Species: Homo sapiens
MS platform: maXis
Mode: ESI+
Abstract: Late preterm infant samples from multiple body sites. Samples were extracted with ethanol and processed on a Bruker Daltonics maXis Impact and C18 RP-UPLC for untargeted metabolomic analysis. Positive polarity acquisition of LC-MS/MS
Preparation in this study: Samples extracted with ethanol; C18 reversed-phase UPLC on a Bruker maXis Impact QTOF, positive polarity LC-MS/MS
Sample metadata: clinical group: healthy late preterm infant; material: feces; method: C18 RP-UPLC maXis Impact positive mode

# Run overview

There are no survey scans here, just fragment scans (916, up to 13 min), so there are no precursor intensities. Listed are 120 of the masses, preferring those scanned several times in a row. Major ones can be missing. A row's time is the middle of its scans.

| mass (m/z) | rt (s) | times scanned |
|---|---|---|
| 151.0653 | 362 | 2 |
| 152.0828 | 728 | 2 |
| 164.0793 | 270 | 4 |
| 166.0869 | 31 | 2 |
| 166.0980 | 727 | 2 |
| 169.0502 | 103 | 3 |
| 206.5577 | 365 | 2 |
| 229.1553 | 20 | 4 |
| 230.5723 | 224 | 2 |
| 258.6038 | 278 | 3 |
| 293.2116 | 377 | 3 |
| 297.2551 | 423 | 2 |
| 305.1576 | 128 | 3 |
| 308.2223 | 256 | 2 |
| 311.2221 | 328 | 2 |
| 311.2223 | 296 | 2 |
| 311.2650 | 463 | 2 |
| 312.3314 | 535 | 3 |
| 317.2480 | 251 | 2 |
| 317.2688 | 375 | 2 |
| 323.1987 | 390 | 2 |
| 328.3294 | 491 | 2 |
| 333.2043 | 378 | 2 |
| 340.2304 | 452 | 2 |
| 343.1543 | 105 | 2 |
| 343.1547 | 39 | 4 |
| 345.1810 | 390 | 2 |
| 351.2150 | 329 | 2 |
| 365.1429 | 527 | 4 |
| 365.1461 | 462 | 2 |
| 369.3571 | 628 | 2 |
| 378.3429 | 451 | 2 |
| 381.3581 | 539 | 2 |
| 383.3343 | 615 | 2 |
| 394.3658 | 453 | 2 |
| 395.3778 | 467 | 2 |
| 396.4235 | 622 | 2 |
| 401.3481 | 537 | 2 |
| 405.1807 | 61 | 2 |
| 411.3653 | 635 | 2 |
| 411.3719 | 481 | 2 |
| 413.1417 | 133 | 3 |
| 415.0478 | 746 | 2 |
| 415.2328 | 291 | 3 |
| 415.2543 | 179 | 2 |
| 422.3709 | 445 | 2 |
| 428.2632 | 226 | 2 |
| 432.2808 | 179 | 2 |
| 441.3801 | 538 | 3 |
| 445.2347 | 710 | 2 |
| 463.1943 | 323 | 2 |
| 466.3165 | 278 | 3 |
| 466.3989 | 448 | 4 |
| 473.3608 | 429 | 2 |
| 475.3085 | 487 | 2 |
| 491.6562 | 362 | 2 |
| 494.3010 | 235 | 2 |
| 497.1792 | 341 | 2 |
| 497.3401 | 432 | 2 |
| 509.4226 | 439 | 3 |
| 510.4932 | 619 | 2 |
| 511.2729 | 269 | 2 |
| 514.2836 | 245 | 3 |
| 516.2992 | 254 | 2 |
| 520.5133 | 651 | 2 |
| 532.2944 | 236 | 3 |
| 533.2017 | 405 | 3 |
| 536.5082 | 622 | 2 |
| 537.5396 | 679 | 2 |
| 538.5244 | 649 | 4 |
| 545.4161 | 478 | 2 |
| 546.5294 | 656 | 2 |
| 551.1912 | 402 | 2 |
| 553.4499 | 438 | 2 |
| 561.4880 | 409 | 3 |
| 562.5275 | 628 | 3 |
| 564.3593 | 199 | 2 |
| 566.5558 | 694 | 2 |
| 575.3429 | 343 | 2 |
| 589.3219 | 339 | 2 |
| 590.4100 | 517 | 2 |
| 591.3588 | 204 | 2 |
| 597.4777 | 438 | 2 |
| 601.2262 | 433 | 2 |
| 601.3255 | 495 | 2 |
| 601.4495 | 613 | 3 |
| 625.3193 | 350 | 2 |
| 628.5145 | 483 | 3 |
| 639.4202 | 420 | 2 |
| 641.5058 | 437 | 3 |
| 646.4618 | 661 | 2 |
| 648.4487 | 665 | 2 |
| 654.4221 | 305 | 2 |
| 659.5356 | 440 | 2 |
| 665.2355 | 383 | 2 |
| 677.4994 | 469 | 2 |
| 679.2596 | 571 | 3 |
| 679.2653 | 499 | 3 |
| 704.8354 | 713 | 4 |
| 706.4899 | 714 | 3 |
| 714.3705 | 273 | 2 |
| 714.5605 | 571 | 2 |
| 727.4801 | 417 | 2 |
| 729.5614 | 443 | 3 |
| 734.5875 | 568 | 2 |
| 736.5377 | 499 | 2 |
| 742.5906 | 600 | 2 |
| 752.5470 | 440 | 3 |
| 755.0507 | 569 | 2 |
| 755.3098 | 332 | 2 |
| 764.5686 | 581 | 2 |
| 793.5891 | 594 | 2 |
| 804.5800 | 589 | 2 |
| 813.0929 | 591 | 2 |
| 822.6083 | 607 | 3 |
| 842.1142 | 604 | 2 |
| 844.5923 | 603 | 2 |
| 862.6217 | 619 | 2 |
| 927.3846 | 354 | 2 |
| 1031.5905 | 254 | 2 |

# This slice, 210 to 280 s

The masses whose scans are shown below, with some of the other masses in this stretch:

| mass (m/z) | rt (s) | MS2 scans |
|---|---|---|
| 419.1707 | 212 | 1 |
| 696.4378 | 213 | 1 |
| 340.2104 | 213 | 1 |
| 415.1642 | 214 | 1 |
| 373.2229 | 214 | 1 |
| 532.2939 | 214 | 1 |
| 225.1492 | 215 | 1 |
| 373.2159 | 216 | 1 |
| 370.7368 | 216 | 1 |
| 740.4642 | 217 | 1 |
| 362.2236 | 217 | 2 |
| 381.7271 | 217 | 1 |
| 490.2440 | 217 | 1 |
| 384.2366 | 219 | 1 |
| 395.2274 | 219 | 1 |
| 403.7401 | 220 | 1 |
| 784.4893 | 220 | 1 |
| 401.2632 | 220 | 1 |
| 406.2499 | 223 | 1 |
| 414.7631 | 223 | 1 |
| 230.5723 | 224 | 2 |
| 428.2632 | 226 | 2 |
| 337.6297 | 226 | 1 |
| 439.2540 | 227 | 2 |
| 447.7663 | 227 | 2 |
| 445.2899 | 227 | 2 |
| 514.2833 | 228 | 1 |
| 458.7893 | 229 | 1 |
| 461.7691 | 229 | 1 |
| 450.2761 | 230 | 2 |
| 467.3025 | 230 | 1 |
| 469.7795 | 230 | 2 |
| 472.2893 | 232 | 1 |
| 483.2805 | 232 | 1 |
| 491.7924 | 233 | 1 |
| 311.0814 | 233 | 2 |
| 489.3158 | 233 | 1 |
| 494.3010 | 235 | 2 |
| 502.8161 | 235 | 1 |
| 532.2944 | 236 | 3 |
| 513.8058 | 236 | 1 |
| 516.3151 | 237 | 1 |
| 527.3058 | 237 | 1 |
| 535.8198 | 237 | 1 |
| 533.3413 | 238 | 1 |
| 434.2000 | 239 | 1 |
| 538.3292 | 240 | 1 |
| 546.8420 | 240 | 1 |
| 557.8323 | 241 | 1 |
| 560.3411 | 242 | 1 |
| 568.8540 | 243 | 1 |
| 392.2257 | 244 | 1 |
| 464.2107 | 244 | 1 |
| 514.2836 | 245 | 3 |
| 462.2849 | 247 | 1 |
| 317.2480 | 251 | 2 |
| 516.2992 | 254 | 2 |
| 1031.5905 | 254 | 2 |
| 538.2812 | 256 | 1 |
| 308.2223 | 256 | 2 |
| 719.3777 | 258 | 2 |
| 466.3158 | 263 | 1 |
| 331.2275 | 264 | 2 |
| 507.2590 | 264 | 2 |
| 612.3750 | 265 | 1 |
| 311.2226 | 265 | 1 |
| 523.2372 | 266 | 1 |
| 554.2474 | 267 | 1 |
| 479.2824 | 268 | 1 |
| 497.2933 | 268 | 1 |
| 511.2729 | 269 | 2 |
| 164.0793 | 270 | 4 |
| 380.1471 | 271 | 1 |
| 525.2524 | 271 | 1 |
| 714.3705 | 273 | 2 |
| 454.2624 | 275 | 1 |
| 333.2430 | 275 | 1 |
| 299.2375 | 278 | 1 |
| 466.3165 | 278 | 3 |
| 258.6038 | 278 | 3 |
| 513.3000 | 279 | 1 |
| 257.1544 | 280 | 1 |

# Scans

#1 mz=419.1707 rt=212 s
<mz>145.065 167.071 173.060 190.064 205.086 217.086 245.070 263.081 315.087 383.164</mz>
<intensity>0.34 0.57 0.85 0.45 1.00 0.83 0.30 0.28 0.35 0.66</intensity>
Tentatively syringaresinol, COc1cc(C2OCC3C(c4cc(OC)c(O)c(OC)c4)OCC23)cc(OC)c1O (C22H26O8, [M+H]+). (p = 0.70). Likely class: Furanoid lignans.
Candidates for C22H26O8 [M+H]+, with the chance of each:
syringaresinol, COc1cc(C2OCC3C(c4cc(OC)c(O)c(OC)c4)OCC23)cc(OC)c1O (0.70)
COc1cc(O)cc(OC)c1C1OCC2C(c3c(OC)cc(O)cc3OC)OCC12 (0.05)
other (0.25)
Peak assignments:
145.065 = C10H9O+
167.071 = C9H11O3+
173.060 = C11H9O2+
190.064 = C11H10O3+•
205.086 = C12H13O3+
217.086 = C13H13O3+
315.087 = C17H15O6+

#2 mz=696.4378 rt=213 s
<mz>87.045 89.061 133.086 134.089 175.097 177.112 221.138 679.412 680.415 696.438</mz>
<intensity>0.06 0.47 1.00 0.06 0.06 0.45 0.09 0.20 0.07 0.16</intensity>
Likely HO-PEG15-OH, OCCOCCOCCOCCOCCOCCOCCOCCOCCOCCOCCOCCOCCOCCOCCO (C30H62O16, [M+NH4]+). (p = 0.76). Likely class: Organooxygen compounds.
Candidates for C30H62O16 [M+NH4]+, with the chance of each:
HO-PEG15-OH, OCCOCCOCCOCCOCCOCCOCCOCCOCCOCCOCCOCCOCCOCCOCCO (0.76)
other (0.24)
Peak assignments:
87.045 = C4H7O2+
89.061 = C4H9O2+ from *CCOCCO
133.086 = C6H13O3+ from *CCOCCOCCO
175.097 = C8H15O4+
177.112 = C8H17O4+ from *CCOCCOCCOCCO
221.138 = C10H21O5+ from *CCOCCOCCOCCOCCO
679.412 = C30H63O16+ loss of NH3
696.438 = C30H66NO16+ (precursor)

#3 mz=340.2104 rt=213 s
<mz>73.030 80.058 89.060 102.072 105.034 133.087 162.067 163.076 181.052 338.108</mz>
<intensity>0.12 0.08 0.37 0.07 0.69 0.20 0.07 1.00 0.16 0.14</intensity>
Ranked ion formulas (unconfirmed): C18H30NO5+, score 0.19. Small ions: 133.087 C6H13O3+, 89.060 C4H9O2+. Commonly read as 133.087 (polyethylene glycol unit), 89.060 (polyethylene glycol unit), though other structures fit.

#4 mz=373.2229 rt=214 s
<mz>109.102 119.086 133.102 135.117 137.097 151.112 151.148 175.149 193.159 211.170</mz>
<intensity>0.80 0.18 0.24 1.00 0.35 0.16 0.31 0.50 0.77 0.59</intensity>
Ion C19H33O7+, likely [M+H]+ of C19H32O7; structure open. (p = 0.98). Likely class: Fatty Acyls.
Candidates for C19H32O7 [M+H]+, with the chance of each:
CC1=CC(=O)CC(C)(C)C1CCC(C)OC1OC(CO)C(O)C(O)C1O (0.12)
other (0.88)
Peak assignments:
109.102 = C8H13+
119.086 = C9H11+
133.102 = C10H13+
135.117 = C10H15+
137.097 = C9H13O+
151.112 = C10H15O+
151.148 = C11H19+
175.149 = C13H19+
193.159 = C13H21O+
211.170 = C13H23O2+

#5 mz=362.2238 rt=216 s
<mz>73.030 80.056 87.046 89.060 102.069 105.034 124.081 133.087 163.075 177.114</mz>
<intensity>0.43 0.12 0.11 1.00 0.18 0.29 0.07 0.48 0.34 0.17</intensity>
Small ions: 133.087 C6H13O3+, 89.060 C4H9O2+. Commonly read as 133.087 (polyethylene glycol unit), 89.060 (polyethylene glycol unit), though other structures fit.

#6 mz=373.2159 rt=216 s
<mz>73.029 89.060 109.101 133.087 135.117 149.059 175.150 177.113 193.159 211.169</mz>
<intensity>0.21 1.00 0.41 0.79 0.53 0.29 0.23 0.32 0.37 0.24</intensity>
Small ions: 135.117 C10H15+, 133.087 C6H13O3+, 109.101 C8H13+, 89.060 C4H9O2+, 73.029 C3H5O2+. Commonly read as 133.087 (polyethylene glycol unit), 89.060 (polyethylene glycol unit), though other structures fit.

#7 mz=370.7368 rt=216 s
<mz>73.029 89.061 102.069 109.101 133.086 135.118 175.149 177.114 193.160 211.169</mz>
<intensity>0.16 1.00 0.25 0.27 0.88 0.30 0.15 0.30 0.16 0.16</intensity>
Small ions: 135.118 C10H15+, 109.101 C8H13+, 89.061 C4H9O2+, 73.029 C3H5O2+. Commonly read as 89.061 (polyethylene glycol unit), though other structures fit.

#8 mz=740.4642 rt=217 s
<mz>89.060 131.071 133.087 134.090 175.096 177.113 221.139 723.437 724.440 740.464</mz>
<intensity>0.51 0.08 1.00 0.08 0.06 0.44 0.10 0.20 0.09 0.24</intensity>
Tentatively HO-PEG16-OH, OCCOCCOCCOCCOCCOCCOCCOCCOCCOCCOCCOCCOCCOCCOCCOCCO (C32H66O17, [M+NH4]+). (p = 0.69). Likely class: Organooxygen compounds.
Candidates for C32H66O17 [M+NH4]+, with the chance of each:
HO-PEG16-OH, OCCOCCOCCOCCOCCOCCOCCOCCOCCOCCOCCOCCOCCOCCOCCOCCO (0.69)
other (0.31)
Peak assignments:
89.060 = C4H9O2+
131.071 = C6H11O3+
133.087 = C6H13O3+
177.113 = C8H17O4+
221.139 = C10H21O5+
723.437 = C32H67O17+ loss of NH3
740.464 = C32H70NO17+ (precursor)

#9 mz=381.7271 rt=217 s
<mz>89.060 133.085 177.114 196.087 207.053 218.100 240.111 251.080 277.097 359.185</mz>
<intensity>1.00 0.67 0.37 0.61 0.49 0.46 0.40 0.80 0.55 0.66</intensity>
Small ions: 89.060 C4H9O2+. Commonly read as 89.060 (polyethylene glycol unit), though other structures fit.

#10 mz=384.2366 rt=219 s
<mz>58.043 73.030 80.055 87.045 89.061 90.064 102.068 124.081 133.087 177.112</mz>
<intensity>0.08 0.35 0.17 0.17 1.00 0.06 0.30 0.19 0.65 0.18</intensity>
Small ions: 133.087 C6H13O3+, 89.061 C4H9O2+, 87.045 C4H7O2+. Commonly read as 133.087 (polyethylene glycol unit), 89.061 (polyethylene glycol unit), though other structures fit.

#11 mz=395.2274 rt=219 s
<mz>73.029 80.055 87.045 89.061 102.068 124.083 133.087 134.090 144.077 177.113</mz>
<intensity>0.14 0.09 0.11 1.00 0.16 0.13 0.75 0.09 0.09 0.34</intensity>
Reads as magnesium adduct ion (MgC18H33N3O5+). (p = 0.52)

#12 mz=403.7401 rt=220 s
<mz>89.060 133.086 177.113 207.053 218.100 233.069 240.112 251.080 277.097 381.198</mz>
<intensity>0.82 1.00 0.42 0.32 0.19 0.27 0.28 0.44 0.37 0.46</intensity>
Small ions: 89.060 C4H9O2+. Commonly read as 89.060 (polyethylene glycol unit), though other structures fit.

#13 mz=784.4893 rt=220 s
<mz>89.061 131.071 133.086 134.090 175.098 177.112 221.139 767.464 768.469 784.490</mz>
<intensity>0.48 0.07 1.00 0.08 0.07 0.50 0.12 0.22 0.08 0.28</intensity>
Likely HO-PEG17-OH, OCCOCCOCCOCCOCCOCCOCCOCCOCCOCCOCCOCCOCCOCCOCCOCCOCCO (C34H70O18, [M+NH4]+). (p = 0.81). Likely class: Organooxygen compounds.
Candidates for C34H70O18 [M+NH4]+, with the chance of each:
HO-PEG17-OH, OCCOCCOCCOCCOCCOCCOCCOCCOCCOCCOCCOCCOCCOCCOCCOCCOCCO (0.81)
other (0.19)
Peak assignments:
89.061 = C4H9O2+ from *CCOCCO
131.071 = C6H11O3+
133.086 = C6H13O3+ from *CCOCCOCCO
175.098 = C8H15O4+
177.112 = C8H17O4+ from *CCOCCOCCOCCO
221.139 = C10H21O5+ from *CCOCCOCCOCCOCCO
767.464 = C34H71O18+ loss of NH3
784.490 = C34H74NO18+ (precursor)

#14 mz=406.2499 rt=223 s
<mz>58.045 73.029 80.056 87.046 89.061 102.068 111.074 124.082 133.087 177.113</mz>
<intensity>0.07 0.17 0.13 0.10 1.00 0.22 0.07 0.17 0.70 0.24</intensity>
Small ions: 133.087 C6H13O3+, 89.061 C4H9O2+, 73.029 C3H5O2+. Commonly read as 133.087 (polyethylene glycol unit), 89.061 (polyethylene glycol unit), though other structures fit.

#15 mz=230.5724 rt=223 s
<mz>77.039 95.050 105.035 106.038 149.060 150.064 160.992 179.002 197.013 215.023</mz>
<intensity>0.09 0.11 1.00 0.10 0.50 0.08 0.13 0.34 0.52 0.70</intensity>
Unassigned.

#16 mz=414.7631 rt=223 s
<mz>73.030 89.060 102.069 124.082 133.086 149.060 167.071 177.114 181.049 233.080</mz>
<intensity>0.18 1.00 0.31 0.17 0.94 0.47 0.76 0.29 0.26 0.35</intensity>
Small ions: 89.060 C4H9O2+. Commonly read as 89.060 (polyethylene glycol unit), though other structures fit.

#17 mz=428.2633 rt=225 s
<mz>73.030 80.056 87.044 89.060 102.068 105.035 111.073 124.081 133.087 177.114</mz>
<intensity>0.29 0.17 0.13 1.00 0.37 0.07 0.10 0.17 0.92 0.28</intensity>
Small ions: 133.087 C6H13O3+, 89.060 C4H9O2+, 87.044 C4H7O2+. Commonly read as 133.087 (polyethylene glycol unit), 89.060 (polyethylene glycol unit), though other structures fit.

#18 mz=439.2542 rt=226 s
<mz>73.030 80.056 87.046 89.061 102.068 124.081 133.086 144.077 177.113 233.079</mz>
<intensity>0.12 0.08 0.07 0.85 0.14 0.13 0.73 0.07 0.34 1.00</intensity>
Small ions: 144.077 C5H10N3O2+, 89.061 C4H9O2+. Commonly read as 89.061 (polyethylene glycol unit), though other structures fit.

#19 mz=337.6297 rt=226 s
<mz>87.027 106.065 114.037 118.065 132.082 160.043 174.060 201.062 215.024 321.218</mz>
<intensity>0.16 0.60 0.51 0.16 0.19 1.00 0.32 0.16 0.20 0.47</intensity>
Small ions: 132.082 C9H10N+, 118.065 C8H8N+, 106.065 C7H8N+.

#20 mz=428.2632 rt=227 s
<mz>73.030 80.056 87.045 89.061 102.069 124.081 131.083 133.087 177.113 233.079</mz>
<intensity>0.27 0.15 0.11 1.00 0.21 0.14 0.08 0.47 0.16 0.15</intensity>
Small ions: 133.087 C6H13O3+, 89.061 C4H9O2+. Commonly read as 133.087 (polyethylene glycol unit), 89.061 (polyethylene glycol unit), though other structures fit.

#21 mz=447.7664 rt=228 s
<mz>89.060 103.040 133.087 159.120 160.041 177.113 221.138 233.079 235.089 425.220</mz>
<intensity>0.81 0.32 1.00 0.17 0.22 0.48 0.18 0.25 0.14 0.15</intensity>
Small ions: 133.087 C6H13O3+, 103.040 C4H7O3+, 89.060 C4H9O2+. Commonly read as 133.087 (polyethylene glycol unit), 89.060 (polyethylene glycol unit), though other structures fit.

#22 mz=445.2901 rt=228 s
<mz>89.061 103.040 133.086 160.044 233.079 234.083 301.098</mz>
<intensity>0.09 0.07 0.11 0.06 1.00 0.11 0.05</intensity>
Small ions: 103.040 C4H7O3+, 89.061 C4H9O2+.

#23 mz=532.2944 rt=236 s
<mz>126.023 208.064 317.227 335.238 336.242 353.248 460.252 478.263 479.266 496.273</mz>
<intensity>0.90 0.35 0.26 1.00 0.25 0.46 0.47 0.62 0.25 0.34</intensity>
Composition C26H46NO8S+; not identified further. (p = 1.00). Likely class: Steroids and steroid derivatives.
Peak assignments:
126.023 = C2H8NO3S+
208.064 = C7H14NO4S+
317.227 = C24H29+
335.238 = C24H31O+
353.248 = C24H33O2+
460.252 = C26H38NO4S+
478.263 = C26H40NO5S+ loss of 3 H2O
496.273 = C26H42NO6S+ loss of 2 H2O

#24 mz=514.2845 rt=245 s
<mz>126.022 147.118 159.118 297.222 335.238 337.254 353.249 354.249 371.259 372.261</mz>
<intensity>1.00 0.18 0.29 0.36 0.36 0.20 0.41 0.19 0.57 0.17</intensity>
Ion C26H44NO7S+, likely [M+H]+ of C26H43NO7S; structure open. (p = 0.85). Likely class: Steroids and steroid derivatives.
Candidates for C26H43NO7S [M+H]+, with the chance of each:
CC(CCC(=O)NCCS(=O)(=O)O)C1CCC2C3C(=O)C(O)C4CC(O)CCC4(C)C3CCC12C (in silico) (0.12)
7-oxo-taurodeoxycholate, CC(CCC(=O)NCCS(=O)(=O)O)C1CCC2C3C(=O)CC4CC(O)CCC4(C)C3CC(O)C12C (0.05)
other (0.83)
Peak assignments:
126.022 = C2H8NO3S+
147.118 = C11H15+
297.222 = C21H29O+
335.238 = C24H31O+
337.254 = C24H33O+
353.249 = C24H33O2+
371.259 = C24H35O3+

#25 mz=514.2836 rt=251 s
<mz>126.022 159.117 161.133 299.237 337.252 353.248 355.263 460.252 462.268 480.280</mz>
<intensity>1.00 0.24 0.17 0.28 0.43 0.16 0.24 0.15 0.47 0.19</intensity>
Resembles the [M+H-H2O]+ spectrum of taurohyocholic acid (CC(CCC(=O)NCCS(=O)(=O)O)C1CCC2C3C(O)C(O)C4CC(O)CCC4(C)C3CCC12C, m/z 498.2884); the precursor differs by +O. Ion formula C26H44NO7S+. The scaffold is a hypothesis.
Peak assignments:
126.022 = C2H8NO3S+
159.117 = C12H15+
161.133 = C12H17+
337.252 = C24H33O+
353.248 = C24H33O2+

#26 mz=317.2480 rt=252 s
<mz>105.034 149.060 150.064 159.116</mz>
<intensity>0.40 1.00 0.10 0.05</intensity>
Composition C21H33O2+; not identified further. (p = 0.97).
Peak assignments:
105.034 = C7H5O+
149.060 = C9H9O2+

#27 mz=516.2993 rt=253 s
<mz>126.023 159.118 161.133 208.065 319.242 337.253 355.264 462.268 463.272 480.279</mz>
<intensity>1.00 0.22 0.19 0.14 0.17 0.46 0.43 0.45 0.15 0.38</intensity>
Composition C26H46NO7S+; not identified further. (p = 1.00). Likely class: Steroids and steroid derivatives.
Peak assignments:
126.023 = C2H8NO3S+
159.118 = C12H15+
161.133 = C12H17+
208.065 = C7H14NO4S+
319.242 = C24H31+
337.253 = C24H33O+
355.264 = C24H35O2+
462.268 = C26H40NO4S+ loss of 3 H2O
480.279 = C26H42NO5S+ loss of 2 H2O

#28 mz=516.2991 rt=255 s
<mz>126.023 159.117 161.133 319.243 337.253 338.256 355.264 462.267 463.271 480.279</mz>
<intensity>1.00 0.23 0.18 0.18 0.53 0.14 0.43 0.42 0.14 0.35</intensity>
Composition C26H46NO7S+; not identified further. (p = 1.00). Likely class: Steroids and steroid derivatives.
Peak assignments:
126.023 = C2H8NO3S+
159.117 = C12H15+
161.133 = C12H17+
319.243 = C24H31+
337.253 = C24H33O+
355.264 = C24H35O2+
462.267 = C26H40NO4S+ loss of 3 H2O
480.279 = C26H42NO5S+ loss of 2 H2O

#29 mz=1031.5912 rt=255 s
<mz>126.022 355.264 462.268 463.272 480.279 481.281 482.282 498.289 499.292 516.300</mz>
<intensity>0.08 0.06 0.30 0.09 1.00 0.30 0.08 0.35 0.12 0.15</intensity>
Composition C52H91N2O14S2+; not identified further. (p = 1.00). Likely class: Steroids and steroid derivatives.
Peak assignments:
355.264 = C24H35O2+

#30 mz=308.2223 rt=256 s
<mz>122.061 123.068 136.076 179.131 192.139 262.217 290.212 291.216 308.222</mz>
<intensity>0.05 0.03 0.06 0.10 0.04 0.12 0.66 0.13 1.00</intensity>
Ion C18H30NO3+, likely [M+H]+ of C18H29NO3; structure open. (p = 1.00). Likely class: Pyridines and derivatives.
Peak assignments:
122.061 = C7H8NO+
136.076 = C8H10NO+
179.131 = C11H17NO+•
192.139 = C12H18NO+
262.217 = C17H28NO+ loss of CH2O2
290.212 = C18H28NO2+ loss of H2O
308.222 = C18H30NO3+ (precursor)

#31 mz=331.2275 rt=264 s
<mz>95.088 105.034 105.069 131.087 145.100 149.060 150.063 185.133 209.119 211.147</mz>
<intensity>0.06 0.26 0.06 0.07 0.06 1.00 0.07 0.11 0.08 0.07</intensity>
Composition C21H31O3+; not identified further. (p = 0.99).
Candidates for C21H30O3 [M+H]+, with the chance of each:
Dehydroepiandrosterone acetate, CC(=O)OC1CCC2(C)C(=CCC3C4CCC(=O)C4(C)CCC32)C1 (0.27)
16,17-Epoxypregnenolone, CC(=O)C12OC1CC1C3CC=C4CC(O)CCC4(C)C3CCC12C (0.09)
CC12CCC(O)CC1=CCC1C2CCC2(C)C1CC1CC(=O)OC12 (0.07)
other (0.57)
Peak assignments:
105.034 = C7H5O+
149.060 = C9H9O2+
185.133 = C14H17+
209.119 = C12H17O3+

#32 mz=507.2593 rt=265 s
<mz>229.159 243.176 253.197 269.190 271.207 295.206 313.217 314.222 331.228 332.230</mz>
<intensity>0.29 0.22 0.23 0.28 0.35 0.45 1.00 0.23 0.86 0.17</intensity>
Ion C27H39O9+, likely [M+H]+ of C27H38O9; structure open. (p = 0.91). Likely class: Steroids and steroid derivatives.
Candidates for C27H38O9 [M+H]+, with the chance of each:
11-Hydroxyprogesterone 11-glucuronide, CC(=O)C1CCC2C3CCC4=CC(=O)CCC4(C)C3C(OC3OC(C(=O)O)C(O)C(O)C3O)CC12C (0.47)
CC(=O)C1(OC2OC(C(=O)O)C(O)C(O)C2O)CCC2C3CCC4=CC(=O)CCC4(C)C3CCC21C (in silico) (0.03)
other (0.50)
Peak assignments:
229.159 = C16H21O+
243.176 = C17H23O+
253.197 = C19H25+
269.190 = C19H25O+
271.207 = C19H27O+
295.206 = C21H27O+
313.217 = C21H29O2+
331.228 = C21H31O3+

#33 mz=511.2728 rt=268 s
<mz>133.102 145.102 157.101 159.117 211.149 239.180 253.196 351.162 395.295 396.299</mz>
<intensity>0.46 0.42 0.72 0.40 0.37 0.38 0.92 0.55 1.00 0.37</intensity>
Ion C27H43O7S+, likely [M+H]+ of C27H42O7S; structure open. (p = 0.75). Likely class: Steroids and steroid derivatives.
Peak assignments:
133.102 = C10H13+
145.102 = C11H13+
157.101 = C12H13+
159.117 = C12H15+
211.149 = C16H19+
239.180 = C18H23+
253.196 = C19H25+
351.162 = C19H27O4S+

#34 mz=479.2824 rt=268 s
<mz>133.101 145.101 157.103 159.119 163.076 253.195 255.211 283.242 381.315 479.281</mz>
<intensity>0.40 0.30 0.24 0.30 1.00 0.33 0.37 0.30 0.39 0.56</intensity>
Tentative composition C27H43O5S+. Another ion of the same compound would help confirm this. (p = 0.88).
Peak assignments:
133.101 = C10H13+
145.101 = C11H13+
157.103 = C12H13+
163.076 = C10H11O2+
253.195 = C19H25+
255.211 = C19H27+
283.242 = C21H31+
381.315 = C27H41O+ loss of H2O4S
479.281 = C27H43O5S+ (precursor)

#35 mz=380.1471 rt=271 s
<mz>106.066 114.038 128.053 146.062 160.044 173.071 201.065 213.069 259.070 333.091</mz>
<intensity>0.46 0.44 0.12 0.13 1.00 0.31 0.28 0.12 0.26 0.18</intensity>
Small ions: 106.066 C7H8N+.

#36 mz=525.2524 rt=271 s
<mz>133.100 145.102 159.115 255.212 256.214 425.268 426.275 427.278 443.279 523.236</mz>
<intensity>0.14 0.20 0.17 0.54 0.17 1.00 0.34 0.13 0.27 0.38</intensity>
Small ions: 145.102 C11H13+.

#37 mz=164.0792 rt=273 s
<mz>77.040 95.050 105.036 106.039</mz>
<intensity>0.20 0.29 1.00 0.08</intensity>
Composition C10H11O2+; not identified further. What was isolated is the M+1 isotope of that ion.

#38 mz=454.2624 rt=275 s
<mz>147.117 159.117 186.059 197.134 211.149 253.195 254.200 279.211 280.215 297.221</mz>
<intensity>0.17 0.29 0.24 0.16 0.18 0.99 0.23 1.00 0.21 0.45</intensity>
Ion C24H40NO5S+, likely [M+H]+ of C24H39NO5S; structure open. (p = 0.73). Likely class: Steroids and steroid derivatives.
Peak assignments:
147.117 = C11H15+
159.117 = C12H15+
186.059 = C8H12NO2S+
197.134 = C15H17+
211.149 = C16H19+
253.195 = C19H25+
279.211 = C21H27+
297.221 = C21H29O+

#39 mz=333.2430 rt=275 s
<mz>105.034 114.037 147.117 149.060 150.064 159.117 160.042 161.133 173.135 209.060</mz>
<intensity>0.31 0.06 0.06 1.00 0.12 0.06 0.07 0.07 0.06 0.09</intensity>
Tentative composition C21H33O3+. (p = 0.71).
Candidates for C21H32O3 [M+H]+, with the chance of each:
17alpha-hydroxypregnenolone, CC(=O)C1(O)CCC2C3CC=C4CC(O)CCC4(C)C3CCC21C (0.06)
Alfaxalone, CC(=O)C1CCC2C3CCC4CC(O)CCC4(C)C3C(=O)CC12C (0.04)
other (0.90)
Peak assignments:
105.034 = C7H5O+
147.117 = C11H15+
149.060 = C9H9O2+
159.117 = C12H15+
161.133 = C12H17+

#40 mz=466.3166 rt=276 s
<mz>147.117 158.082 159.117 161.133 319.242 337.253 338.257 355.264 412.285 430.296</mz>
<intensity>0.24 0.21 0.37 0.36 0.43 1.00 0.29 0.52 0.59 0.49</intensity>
[M+H]+ of glycohyocholic acid (C26H43NO6); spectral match. CC(CCC(=O)NCC(=O)O)C1CCC2C3C(O)C(O)C4CC(O)CCC4(C)C3CCC12C. (Lipids and lipid-like molecules / Steroids and steroid derivatives).
Peak assignments:
147.117 = C11H15+
158.082 = C7H12NO3+ from *C(C)CCC(=O)NCC(=O)O
159.117 = C12H15+
161.133 = C12H17+
319.242 = C24H31+
337.253 = C24H33O+
355.264 = C24H35O2+
412.285 = C26H38NO3+ loss of 3 H2O
430.296 = C26H40NO4+ loss of 2 H2O

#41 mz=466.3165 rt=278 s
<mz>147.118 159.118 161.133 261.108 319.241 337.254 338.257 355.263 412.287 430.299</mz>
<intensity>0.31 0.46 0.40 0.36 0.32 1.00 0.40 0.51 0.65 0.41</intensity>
Tentative: glycohyocholic acid (C26H43NO6, [M+H]+), CC(CCC(=O)NCC(=O)O)C1CCC2C3C(O)C(O)C4CC(O)CCC4(C)C3CCC12C, or a close isomer. Compound class: Lipids and lipid-like molecules > Steroids and steroid derivatives.
Peak assignments:
147.118 = C11H15+
159.118 = C12H15+
161.133 = C12H17+
337.254 = C24H33O+
355.263 = C24H35O2+
412.287 = C26H38NO3+ loss of 3 H2O
430.299 = C26H40NO4+ loss of 2 H2O

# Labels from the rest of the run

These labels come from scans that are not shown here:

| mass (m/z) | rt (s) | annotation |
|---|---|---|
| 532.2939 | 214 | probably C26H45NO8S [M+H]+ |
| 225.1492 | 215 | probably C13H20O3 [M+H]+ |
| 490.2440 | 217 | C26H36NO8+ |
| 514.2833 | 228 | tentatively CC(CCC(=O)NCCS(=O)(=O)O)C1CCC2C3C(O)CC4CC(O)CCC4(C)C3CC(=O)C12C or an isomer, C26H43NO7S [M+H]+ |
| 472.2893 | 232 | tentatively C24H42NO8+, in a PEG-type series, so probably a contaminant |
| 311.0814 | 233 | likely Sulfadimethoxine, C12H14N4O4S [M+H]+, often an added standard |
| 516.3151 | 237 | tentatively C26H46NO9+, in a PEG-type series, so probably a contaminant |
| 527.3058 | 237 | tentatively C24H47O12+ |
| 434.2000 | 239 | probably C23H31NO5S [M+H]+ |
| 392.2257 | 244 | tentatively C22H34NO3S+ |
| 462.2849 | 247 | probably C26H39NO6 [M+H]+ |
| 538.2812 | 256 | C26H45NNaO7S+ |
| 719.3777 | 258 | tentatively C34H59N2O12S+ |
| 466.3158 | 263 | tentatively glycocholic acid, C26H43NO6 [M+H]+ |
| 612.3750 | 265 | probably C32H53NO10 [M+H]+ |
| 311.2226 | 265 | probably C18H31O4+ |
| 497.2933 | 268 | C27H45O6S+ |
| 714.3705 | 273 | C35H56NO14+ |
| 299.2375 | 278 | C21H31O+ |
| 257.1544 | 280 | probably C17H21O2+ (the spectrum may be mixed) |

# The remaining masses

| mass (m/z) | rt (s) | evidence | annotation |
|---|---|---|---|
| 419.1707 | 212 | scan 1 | tentatively syringaresinol, C22H26O8 [M+H]+ |
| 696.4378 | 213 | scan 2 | likely HO-PEG15-OH, C30H62O16 [M+NH4]+, usually a lab contaminant |
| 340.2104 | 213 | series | probably a PEG-type polymer or detergent, one of a series 44.026 Da apart in neutral mass |
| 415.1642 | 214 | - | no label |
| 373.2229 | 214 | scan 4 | probably C19H32O7 [M+H]+ |
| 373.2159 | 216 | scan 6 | no label |
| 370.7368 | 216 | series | probably a PEG-type polymer or detergent, one of a series 44.026 Da apart in neutral mass |
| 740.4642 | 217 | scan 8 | tentatively HO-PEG16-OH, C32H66O17 [M+NH4]+, usually a lab contaminant |
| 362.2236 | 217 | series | probably a PEG-type polymer or detergent, one of a series 44.026 Da apart in neutral mass |
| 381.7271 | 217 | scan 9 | no label |
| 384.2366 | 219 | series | probably a PEG-type polymer or detergent, one of a series 44.026 Da apart in neutral mass |
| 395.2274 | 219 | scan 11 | probably a magnesium adduct ion |
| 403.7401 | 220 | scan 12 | no label |
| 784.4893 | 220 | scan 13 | likely HO-PEG17-OH, C34H70O18 [M+NH4]+, usually a lab contaminant |
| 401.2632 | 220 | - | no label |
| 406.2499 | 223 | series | probably a PEG-type polymer or detergent, one of a series 44.026 Da apart in neutral mass |
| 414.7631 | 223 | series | probably a PEG-type polymer or detergent, one of a series 44.026 Da apart in neutral mass |
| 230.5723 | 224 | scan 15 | no label |
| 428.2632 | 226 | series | probably a PEG-type polymer or detergent, one of a series 44.026 Da apart in neutral mass |
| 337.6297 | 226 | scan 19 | no label |
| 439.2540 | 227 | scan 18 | no label |
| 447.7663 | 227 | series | probably a PEG-type polymer or detergent, one of a series 44.026 Da apart in neutral mass |
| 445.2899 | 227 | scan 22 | no label |
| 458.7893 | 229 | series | probably a PEG-type polymer or detergent, one of a series 44.026 Da apart in neutral mass |
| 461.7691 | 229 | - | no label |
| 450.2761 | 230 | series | probably a PEG-type polymer or detergent, one of a series 44.026 Da apart in neutral mass |
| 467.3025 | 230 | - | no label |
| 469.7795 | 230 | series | probably a PEG-type polymer or detergent, one of a series 44.026 Da apart in neutral mass |
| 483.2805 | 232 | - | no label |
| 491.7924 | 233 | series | probably a PEG-type polymer or detergent, one of a series 44.026 Da apart in neutral mass |
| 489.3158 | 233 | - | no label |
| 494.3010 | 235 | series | probably a PEG-type polymer or detergent, one of a series 44.026 Da apart in neutral mass |
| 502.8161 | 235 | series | probably a PEG-type polymer or detergent, one of a series 44.026 Da apart in neutral mass |
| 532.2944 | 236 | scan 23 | C26H46NO8S+ |
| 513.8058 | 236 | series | probably a PEG-type polymer or detergent, one of a series 44.026 Da apart in neutral mass |
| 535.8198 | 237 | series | probably a PEG-type polymer or detergent, one of a series 44.026 Da apart in neutral mass |
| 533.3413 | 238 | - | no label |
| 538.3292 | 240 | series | probably a PEG-type polymer or detergent, one of a series 44.026 Da apart in neutral mass |
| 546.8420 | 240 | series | probably a PEG-type polymer or detergent, one of a series 44.026 Da apart in neutral mass |
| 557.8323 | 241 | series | probably a PEG-type polymer or detergent, one of a series 44.026 Da apart in neutral mass |
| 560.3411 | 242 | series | probably a PEG-type polymer or detergent, one of a series 44.026 Da apart in neutral mass |
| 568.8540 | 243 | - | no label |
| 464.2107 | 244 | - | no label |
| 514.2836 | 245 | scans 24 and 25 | probably C26H43NO7S [M+H]+ |
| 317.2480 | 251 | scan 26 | C21H33O2+ |
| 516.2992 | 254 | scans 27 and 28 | C26H46NO7S+ |
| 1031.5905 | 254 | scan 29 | C52H91N2O14S2+ |
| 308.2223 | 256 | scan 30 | probably C18H29NO3 [M+H]+ |
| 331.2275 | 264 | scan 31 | C21H31O3+ |
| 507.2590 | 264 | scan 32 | probably C27H38O9 [M+H]+ |
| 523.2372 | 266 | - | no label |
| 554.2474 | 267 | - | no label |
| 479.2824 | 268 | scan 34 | tentatively C27H43O5S+ |
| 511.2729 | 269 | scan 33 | probably C27H42O7S [M+H]+ |
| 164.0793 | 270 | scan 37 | perhaps an isotope peak of C10H11O2+ |
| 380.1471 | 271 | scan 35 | no label |
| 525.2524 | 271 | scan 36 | no label |
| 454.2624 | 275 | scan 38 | probably C24H39NO5S [M+H]+ |
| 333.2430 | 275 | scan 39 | tentatively C21H33O3+ |
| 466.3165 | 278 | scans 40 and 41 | putatively glycohyocholic acid, C26H43NO6 [M+H]+ |
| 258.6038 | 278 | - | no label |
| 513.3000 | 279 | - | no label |